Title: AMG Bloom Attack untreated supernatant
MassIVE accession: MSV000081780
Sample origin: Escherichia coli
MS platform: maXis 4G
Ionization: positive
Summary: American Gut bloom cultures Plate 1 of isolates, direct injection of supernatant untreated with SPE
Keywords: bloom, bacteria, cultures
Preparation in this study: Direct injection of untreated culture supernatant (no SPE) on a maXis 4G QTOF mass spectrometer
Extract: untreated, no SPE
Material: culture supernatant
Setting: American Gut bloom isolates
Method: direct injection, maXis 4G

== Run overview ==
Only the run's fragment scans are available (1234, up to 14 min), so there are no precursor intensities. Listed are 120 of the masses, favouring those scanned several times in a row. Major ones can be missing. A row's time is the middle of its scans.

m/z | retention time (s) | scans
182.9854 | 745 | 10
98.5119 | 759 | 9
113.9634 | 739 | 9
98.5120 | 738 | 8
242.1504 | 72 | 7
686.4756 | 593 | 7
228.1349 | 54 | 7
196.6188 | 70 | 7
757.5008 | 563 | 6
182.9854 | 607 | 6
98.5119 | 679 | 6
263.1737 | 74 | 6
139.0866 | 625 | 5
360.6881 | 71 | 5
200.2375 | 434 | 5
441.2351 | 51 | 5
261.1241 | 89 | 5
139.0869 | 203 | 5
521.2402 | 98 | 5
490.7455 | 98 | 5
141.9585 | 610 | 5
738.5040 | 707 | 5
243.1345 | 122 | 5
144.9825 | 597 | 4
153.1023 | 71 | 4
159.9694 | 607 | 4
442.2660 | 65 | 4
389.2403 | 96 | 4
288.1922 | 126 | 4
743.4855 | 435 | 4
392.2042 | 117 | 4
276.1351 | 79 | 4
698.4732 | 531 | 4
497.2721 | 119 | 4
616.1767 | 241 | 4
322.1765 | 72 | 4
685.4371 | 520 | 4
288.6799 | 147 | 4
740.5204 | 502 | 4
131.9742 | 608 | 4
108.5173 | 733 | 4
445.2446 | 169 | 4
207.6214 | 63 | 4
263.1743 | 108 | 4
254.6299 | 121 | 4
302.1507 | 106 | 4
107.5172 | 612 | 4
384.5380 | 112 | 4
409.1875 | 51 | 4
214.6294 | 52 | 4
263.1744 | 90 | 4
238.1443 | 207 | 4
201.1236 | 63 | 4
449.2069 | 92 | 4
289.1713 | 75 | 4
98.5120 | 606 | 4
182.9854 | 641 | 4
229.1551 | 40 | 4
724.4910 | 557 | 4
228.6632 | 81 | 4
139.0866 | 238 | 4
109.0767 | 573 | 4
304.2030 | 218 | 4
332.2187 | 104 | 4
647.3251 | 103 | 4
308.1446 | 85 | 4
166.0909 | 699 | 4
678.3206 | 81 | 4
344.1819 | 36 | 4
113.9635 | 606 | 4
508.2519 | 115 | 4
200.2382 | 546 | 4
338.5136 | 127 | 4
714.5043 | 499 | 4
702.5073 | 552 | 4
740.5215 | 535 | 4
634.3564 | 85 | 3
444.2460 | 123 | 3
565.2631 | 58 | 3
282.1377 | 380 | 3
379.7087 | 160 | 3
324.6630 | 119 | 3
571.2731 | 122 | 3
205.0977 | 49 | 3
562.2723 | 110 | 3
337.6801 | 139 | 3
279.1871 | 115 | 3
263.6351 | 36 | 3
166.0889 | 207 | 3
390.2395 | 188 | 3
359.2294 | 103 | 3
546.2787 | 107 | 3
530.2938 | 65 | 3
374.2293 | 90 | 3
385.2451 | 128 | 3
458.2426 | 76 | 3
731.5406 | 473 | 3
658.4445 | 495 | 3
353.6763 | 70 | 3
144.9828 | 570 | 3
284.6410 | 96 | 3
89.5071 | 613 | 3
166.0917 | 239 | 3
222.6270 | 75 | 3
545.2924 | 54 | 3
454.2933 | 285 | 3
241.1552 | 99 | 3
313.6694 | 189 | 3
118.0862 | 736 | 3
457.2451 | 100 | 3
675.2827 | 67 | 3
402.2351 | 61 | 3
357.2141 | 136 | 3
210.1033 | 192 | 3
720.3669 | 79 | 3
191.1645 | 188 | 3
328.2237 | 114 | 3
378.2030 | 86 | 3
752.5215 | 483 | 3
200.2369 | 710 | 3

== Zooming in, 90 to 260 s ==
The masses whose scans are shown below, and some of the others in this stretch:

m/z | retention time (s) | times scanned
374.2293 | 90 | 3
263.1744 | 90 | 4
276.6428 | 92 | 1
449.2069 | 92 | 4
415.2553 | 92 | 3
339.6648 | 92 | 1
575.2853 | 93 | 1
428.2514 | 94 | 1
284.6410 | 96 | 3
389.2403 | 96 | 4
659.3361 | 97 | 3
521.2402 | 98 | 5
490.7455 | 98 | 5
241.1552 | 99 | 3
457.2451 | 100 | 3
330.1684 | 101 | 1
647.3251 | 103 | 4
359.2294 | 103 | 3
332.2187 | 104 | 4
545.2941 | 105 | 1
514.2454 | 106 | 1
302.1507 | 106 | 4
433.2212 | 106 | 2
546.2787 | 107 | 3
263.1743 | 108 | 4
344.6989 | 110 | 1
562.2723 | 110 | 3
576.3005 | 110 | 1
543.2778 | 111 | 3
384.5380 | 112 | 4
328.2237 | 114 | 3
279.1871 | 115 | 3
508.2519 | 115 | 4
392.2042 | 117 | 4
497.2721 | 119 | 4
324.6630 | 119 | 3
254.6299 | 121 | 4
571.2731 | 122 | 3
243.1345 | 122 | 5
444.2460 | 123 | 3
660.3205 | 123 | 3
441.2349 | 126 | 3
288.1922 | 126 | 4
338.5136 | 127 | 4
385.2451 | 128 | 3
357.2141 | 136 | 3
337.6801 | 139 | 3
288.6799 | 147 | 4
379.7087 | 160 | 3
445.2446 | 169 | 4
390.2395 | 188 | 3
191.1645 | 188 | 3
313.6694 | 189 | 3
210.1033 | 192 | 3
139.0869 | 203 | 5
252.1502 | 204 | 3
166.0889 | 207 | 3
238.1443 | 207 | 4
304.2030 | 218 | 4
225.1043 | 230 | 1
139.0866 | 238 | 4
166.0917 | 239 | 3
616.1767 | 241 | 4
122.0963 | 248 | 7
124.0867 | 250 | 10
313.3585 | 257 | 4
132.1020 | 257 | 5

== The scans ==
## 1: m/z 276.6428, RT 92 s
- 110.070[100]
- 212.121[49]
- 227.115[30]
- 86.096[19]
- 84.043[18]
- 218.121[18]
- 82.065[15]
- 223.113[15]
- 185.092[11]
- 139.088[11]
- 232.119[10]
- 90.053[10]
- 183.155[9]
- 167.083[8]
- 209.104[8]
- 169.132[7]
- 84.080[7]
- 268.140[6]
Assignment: No formula scored well. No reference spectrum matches.

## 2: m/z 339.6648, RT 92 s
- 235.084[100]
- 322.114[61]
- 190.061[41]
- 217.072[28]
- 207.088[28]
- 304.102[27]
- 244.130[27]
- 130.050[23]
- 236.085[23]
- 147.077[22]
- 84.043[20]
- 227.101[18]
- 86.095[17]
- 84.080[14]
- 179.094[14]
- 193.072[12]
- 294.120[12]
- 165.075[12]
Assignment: Fragments with one fitting formula: 130.050 C5H8NO3+, 86.095 C5H12N+, 84.080 C5H10N+. No formula scored well. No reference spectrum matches.

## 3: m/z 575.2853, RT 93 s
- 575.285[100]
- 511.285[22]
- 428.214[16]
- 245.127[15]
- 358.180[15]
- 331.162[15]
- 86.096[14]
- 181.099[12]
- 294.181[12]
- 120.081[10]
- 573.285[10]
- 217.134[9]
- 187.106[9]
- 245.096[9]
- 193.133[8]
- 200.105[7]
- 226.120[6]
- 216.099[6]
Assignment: The ion is C27H39N6O8+. Confidence 0.96. Class: Polypeptides. A better scan would help confirm this.
Peak formulas, by exact mass: m/z 86.096 C5H12N+; m/z 120.081 C8H10N+; m/z 193.133 C11H17N2O+; m/z 217.134 C13H17N2O+; m/z 245.096 C18H13O+; m/z 294.181 C15H24N3O3+; m/z 331.162 C13H23N4O6+; m/z 358.180 C24H24NO2+; m/z 428.214 C18H30N5O7+ (loss of C9H9NO); m/z 575.285 C27H39N6O8+ precursor

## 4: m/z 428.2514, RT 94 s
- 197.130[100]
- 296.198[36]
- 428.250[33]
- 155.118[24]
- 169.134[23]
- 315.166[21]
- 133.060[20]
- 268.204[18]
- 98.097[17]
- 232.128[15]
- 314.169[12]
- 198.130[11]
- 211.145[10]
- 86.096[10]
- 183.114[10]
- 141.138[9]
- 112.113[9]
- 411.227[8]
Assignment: Ion C19H34N5O6+, likely [M+H]+ of C19H33N5O6; structure open. Confidence 0.93.
Peak formulas, by exact mass: m/z 86.096 C5H12N+; m/z 98.097 C6H12N+; m/z 133.060 C4H9N2O3+; m/z 141.138 C8H17N2+; m/z 155.118 C8H15N2O+; m/z 169.134 C9H17N2O+; m/z 211.145 C11H19N2O2+; m/z 232.128 C9H18N3O4+ (loss of C10H16N2O2); m/z 314.169 C14H24N3O5+ (loss of C5H10N2O); m/z 315.166 C13H23N4O5+ (loss of C6H11NO); m/z 428.250 C19H34N5O6+ precursor

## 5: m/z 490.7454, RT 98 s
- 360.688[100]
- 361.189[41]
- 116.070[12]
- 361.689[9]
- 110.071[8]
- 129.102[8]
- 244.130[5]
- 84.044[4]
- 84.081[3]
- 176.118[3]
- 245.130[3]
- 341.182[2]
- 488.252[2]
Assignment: Fragments with one fitting formula: 116.070 C5H10NO2+, 110.071 C5H8N3+. No formula scored well. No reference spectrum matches.

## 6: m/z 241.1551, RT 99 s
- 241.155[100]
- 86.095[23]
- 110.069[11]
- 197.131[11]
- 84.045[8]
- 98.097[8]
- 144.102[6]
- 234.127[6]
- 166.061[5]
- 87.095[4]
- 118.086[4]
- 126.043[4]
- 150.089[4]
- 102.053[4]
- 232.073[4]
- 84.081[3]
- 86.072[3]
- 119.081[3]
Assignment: Tentative composition C12H21N2O3+.

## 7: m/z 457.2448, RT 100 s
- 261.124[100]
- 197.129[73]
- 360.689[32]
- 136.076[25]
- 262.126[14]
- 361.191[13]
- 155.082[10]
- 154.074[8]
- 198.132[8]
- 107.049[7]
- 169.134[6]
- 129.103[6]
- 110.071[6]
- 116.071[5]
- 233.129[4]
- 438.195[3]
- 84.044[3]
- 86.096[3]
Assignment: Tentatively Mabetailiamide, CC(C)C1NC(=O)C2CCCN2C(=O)C(Cc2ccc(O)cc2)NC(=O)C2CCCN2C1=O or a related isomer (C24H32N4O5, [M+H]+). Confidence 0.55. Class: Carboxylic acids and derivatives.
Peak formulas, by exact mass: m/z 107.049 C7H7O+; m/z 110.071 C5H8N3+; m/z 116.071 C5H10NO2+; m/z 129.103 C6H13N2O+; m/z 136.076 C8H10NO+; m/z 155.082 C7H11N2O2+; m/z 169.134 C9H17N2O+; m/z 197.129 C10H17N2O2+; m/z 261.124 C14H17N2O3+ (loss of C10H16N2O2); m/z 361.191 C23H25N2O2+

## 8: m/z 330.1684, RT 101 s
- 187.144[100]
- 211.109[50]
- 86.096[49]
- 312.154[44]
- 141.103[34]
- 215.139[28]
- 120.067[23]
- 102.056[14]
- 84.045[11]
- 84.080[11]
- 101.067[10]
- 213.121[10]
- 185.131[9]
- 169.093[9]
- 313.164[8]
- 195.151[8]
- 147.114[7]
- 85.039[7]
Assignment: Tentative composition C14H24N3O6+. A better scan would help confirm this. Confidence 0.61.
Peak formulas, by exact mass: m/z 84.045 C4H6NO+; m/z 84.080 C5H10N+; m/z 85.039 C3H5N2O+; m/z 86.096 C5H12N+; m/z 141.103 C7H13N2O+ (loss of C7H11NO5); m/z 147.114 C6H15N2O2+ (loss of C8H9NO4); m/z 187.144 C9H19N2O2+ (loss of C5H5NO4); m/z 211.109 C10H15N2O3+ (loss of C4H9NO3); m/z 215.139 C10H19N2O3+ (loss of C4H5NO3); m/z 312.154 C14H22N3O5+ (loss of H2O)

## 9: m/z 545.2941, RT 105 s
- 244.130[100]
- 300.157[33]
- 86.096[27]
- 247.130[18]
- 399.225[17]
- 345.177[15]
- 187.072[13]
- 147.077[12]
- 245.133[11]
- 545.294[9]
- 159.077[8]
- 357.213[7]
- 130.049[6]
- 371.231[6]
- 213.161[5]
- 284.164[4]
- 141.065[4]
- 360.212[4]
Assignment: Ion C23H41N6O9+, likely [M+H]+ of C23H40N6O9; structure open. Confidence 0.91. Class: Polypeptides. A better scan would help confirm this.
Peak formulas, by exact mass: m/z 86.096 C5H12N+; m/z 130.049 C5H8NO3+; m/z 141.065 C6H9N2O2+; m/z 147.077 C5H11N2O3+; m/z 159.077 C6H11N2O3+; m/z 213.161 C11H21N2O2+; m/z 244.130 C10H18N3O4+; m/z 284.164 C18H22NO2+; m/z 345.177 C14H25N4O6+; m/z 360.212 C16H30N3O6+ (loss of C7H11N3O3); m/z 545.294 C23H41N6O9+ precursor

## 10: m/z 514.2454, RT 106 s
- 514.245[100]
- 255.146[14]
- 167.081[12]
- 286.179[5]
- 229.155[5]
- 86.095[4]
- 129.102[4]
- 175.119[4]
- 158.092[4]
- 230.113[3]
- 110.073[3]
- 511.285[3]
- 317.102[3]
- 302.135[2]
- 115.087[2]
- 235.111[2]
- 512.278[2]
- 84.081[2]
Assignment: Ion C21H36N7O6S+, likely [M+H]+ of C21H35N7O6S; structure open. A better scan would help confirm this. Confidence 0.77.
Peak formulas, by exact mass: m/z 84.081 C5H10N+; m/z 115.087 C5H11N2O+; m/z 129.102 C6H13N2O+; m/z 158.092 C6H12N3O2+; m/z 167.081 C8H11N2O2+; m/z 175.119 C6H15N4O2+; m/z 229.155 C11H21N2O3+; m/z 255.146 C11H19N4O3+; m/z 514.245 C21H36N7O6S+ precursor

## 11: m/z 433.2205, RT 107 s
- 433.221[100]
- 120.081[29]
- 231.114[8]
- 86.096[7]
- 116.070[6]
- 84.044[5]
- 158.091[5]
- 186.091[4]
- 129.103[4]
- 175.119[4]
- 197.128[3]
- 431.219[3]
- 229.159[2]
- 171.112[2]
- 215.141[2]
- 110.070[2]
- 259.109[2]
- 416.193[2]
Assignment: Ion C20H29N6O5+, likely [M+H]+ of C20H28N6O5; structure open. Confidence 0.88.
Candidates, with the chance of each: 0.50 PyroGlu-Phe-Arg, NC(N)=NCCCC(NC(=O)C(Cc1ccccc1)NC(=O)C1CCC(=O)N1)C(=O)O as [M+H]+; 0.07 Glu-Phe-Arg, NC(N)=NCCCC(NC(=O)C(Cc1ccccc1)NC(=O)C(N)CCC(=O)O)C(=O)O as [M+H-H2O]+; 0.43 something else
Peak formulas, by exact mass: m/z 84.044 C4H6NO+; m/z 86.096 C5H12N+; m/z 116.070 C5H10NO2+; m/z 120.081 C8H10N+; m/z 129.103 C6H13N2O+; m/z 171.112 C8H15N2O2+; m/z 175.119 C6H15N4O2+; m/z 186.091 C12H12NO+; m/z 197.128 C10H17N2O2+; m/z 229.159 C16H21O+; m/z 231.114 C13H15N2O2+; m/z 416.193 C20H26N5O5+ (loss of NH3)

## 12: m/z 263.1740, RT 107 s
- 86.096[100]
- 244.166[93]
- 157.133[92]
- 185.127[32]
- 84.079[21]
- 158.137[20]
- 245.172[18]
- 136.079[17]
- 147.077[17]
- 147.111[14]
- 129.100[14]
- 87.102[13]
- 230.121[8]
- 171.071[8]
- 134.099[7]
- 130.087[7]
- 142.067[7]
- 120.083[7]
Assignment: Precursor loses C6H6 to 185.127. Fragments with one fitting formula: 86.096 C5H12N+. No formula scored well. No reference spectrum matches.

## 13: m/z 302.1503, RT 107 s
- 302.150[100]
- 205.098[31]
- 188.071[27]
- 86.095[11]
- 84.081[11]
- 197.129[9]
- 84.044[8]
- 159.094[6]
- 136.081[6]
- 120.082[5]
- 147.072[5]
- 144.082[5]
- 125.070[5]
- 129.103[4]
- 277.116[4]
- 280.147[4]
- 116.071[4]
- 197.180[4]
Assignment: Tentatively prolyltryptophan, O=C(O)C(Cc1c[nH]c2ccccc12)NC(=O)C1CCCN1 or a related isomer (C16H19N3O3, [M+H]+). Confidence 0.65. Class: Carboxylic acids and derivatives.
Peak formulas, by exact mass: m/z 84.044 C4H6NO+; m/z 84.081 C5H10N+; m/z 86.095 C5H12N+; m/z 116.071 C5H10NO2+ (loss of C11H10N2O); m/z 125.070 C6H9N2O+ (loss of C10H11NO2); m/z 188.071 C11H10NO2+ (loss of C5H10N2O); m/z 197.129 C10H17N2O2+ (loss of C6H3NO); m/z 205.098 C11H13N2O2+ (loss of C5H7NO); m/z 302.150 C16H20N3O3+ precursor

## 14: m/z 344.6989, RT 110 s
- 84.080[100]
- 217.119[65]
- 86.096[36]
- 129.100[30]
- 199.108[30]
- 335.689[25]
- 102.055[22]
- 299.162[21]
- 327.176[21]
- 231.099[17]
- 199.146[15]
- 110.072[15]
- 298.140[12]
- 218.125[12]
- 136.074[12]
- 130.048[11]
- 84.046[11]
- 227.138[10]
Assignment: Fragments with one fitting formula: 102.055 C4H8NO2+, 86.096 C5H12N+, 84.080 C5H10N+. No formula scored well. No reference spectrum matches.

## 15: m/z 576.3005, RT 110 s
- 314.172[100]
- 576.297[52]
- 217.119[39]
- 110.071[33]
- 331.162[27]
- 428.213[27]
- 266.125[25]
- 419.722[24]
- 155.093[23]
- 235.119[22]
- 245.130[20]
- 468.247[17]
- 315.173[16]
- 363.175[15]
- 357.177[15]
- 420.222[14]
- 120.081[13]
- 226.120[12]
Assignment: Fragments with one fitting formula: 120.081 C8H10N+. No formula scored well. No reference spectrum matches.

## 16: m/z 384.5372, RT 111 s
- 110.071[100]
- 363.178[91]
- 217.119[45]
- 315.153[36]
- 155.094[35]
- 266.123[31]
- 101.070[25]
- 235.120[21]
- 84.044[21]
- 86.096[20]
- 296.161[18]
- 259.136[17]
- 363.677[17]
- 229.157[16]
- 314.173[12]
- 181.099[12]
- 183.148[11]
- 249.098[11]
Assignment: Fragments with one fitting formula: 110.071 C5H8N3+, 101.070 C4H9N2O+, 86.096 C5H12N+, 84.044 C4H6NO+. No formula scored well. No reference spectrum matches.

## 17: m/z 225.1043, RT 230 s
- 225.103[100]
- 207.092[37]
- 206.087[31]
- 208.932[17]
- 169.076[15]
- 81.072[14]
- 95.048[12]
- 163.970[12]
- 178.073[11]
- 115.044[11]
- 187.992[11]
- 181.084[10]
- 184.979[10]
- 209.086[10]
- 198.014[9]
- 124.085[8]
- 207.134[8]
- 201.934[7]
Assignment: Tentative composition C14H13N2O+. This spectrum alone may not be enough to confirm it.

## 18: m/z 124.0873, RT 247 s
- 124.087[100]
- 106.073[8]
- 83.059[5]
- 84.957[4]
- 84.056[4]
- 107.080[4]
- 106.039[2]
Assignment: Tentative composition C6H10N3+.

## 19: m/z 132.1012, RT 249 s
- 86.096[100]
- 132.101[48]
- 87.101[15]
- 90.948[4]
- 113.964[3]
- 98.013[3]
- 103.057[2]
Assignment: Precursor loses CH2O2 to 86.096. Fragments with one fitting formula: 86.096 C5H12N+. No formula scored well. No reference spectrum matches.

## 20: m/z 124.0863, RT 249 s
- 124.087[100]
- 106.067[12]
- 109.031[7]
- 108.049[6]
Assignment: Tentative composition C6H10N3+. A better scan would help confirm this.

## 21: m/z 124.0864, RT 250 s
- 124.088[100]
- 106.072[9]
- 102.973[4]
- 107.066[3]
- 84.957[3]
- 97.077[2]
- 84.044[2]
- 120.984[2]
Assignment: The ion is C6H10N3+. A better scan would help confirm this.

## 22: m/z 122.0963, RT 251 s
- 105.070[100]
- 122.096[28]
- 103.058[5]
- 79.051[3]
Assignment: Tentative composition C8H12N+. Confidence 0.85.
Peak formulas, by exact mass: m/z 105.070 C8H9+ (loss of NH3); m/z 122.096 C8H12N+ precursor

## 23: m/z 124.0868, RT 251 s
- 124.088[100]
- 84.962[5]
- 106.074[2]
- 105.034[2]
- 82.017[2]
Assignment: The ion is C6H10N3+. A better scan would help confirm this.

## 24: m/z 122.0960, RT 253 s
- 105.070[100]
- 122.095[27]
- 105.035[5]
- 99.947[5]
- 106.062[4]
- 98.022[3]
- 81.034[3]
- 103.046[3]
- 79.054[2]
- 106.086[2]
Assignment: The ion is C8H12N+. Confidence 0.90. Class: Benzene and substituted derivatives. A better scan would help confirm this.
Peak formulas, by exact mass: m/z 105.070 C8H9+ (loss of NH3); m/z 122.095 C8H12N+ precursor

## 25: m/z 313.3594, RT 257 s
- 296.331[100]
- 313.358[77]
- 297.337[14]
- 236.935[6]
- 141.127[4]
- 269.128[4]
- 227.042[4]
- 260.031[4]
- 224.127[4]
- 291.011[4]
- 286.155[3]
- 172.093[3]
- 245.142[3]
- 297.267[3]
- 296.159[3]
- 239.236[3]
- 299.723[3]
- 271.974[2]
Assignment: Tentative composition C20H45N2+. Confidence 0.79. Class: Organonitrogen compounds.
Peak formulas, by exact mass: m/z 296.331 C20H42N+ (loss of NH3); m/z 313.358 C20H45N2+ precursor

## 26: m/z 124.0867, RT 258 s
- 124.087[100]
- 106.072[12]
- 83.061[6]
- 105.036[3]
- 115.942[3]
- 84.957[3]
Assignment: The ion is C6H10N3+. A better scan would help confirm this.

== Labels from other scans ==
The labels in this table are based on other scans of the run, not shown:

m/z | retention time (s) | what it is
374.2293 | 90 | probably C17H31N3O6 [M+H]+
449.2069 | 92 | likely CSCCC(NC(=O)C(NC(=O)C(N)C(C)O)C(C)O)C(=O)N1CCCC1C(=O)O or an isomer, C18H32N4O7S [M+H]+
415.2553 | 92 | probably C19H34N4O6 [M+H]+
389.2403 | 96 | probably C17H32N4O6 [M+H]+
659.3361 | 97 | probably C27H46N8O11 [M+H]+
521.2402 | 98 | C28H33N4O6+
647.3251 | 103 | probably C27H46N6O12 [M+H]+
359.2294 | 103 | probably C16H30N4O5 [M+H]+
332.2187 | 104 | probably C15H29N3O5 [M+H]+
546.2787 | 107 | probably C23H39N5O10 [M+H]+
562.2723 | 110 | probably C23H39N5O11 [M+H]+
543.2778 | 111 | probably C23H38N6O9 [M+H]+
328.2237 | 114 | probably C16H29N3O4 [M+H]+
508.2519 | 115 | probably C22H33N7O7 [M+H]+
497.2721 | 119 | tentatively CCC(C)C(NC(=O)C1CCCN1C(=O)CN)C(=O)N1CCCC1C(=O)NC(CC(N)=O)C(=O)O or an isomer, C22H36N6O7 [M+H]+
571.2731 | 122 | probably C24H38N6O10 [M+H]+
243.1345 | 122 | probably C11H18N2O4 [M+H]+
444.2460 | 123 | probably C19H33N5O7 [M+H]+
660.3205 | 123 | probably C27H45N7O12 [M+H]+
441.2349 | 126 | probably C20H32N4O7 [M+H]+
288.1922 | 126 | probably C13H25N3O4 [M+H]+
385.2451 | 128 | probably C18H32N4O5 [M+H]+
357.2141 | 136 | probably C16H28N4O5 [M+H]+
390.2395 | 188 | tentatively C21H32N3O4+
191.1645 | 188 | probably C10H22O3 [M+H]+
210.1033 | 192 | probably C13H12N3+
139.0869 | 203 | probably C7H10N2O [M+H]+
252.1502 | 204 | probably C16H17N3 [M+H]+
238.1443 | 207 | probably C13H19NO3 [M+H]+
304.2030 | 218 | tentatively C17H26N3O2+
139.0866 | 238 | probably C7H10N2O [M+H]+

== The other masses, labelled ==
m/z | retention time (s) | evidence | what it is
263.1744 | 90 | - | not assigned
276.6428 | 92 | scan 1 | not assigned
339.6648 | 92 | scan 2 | not assigned
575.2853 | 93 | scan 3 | probably C27H39N6O8+
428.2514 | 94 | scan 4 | probably C19H33N5O6 [M+H]+
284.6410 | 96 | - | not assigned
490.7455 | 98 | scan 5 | not assigned
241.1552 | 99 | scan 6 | tentatively C12H21N2O3+
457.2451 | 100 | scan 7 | tentatively Mabetailiamide or an isomer, C24H32N4O5 [M+H]+
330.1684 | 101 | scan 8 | tentatively C14H24N3O6+
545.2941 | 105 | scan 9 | probably C23H40N6O9 [M+H]+
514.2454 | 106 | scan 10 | probably C21H35N7O6S [M+H]+
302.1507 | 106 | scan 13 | tentatively prolyltryptophan or an isomer, C16H19N3O3 [M+H]+
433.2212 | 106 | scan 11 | probably C20H28N6O5 [M+H]+
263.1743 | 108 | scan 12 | not assigned
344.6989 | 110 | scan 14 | not assigned
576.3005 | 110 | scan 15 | not assigned
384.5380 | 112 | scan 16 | not assigned
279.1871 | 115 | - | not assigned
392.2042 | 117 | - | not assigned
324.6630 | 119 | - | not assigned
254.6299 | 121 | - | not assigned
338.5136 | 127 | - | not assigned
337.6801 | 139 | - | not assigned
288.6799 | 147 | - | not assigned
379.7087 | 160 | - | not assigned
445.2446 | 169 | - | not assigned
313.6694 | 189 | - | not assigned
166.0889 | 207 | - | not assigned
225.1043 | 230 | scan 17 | tentatively C14H13N2O+
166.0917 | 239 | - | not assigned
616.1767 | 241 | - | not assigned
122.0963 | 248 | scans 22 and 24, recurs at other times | tentatively C8H12N+ (perhaps background, or a peak's tail)
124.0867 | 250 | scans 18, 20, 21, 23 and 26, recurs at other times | tentatively C6H10N3+ (perhaps background, or a peak's tail)
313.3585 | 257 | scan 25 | tentatively C20H45N2+
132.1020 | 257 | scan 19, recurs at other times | not assigned (perhaps background, or a peak's tail)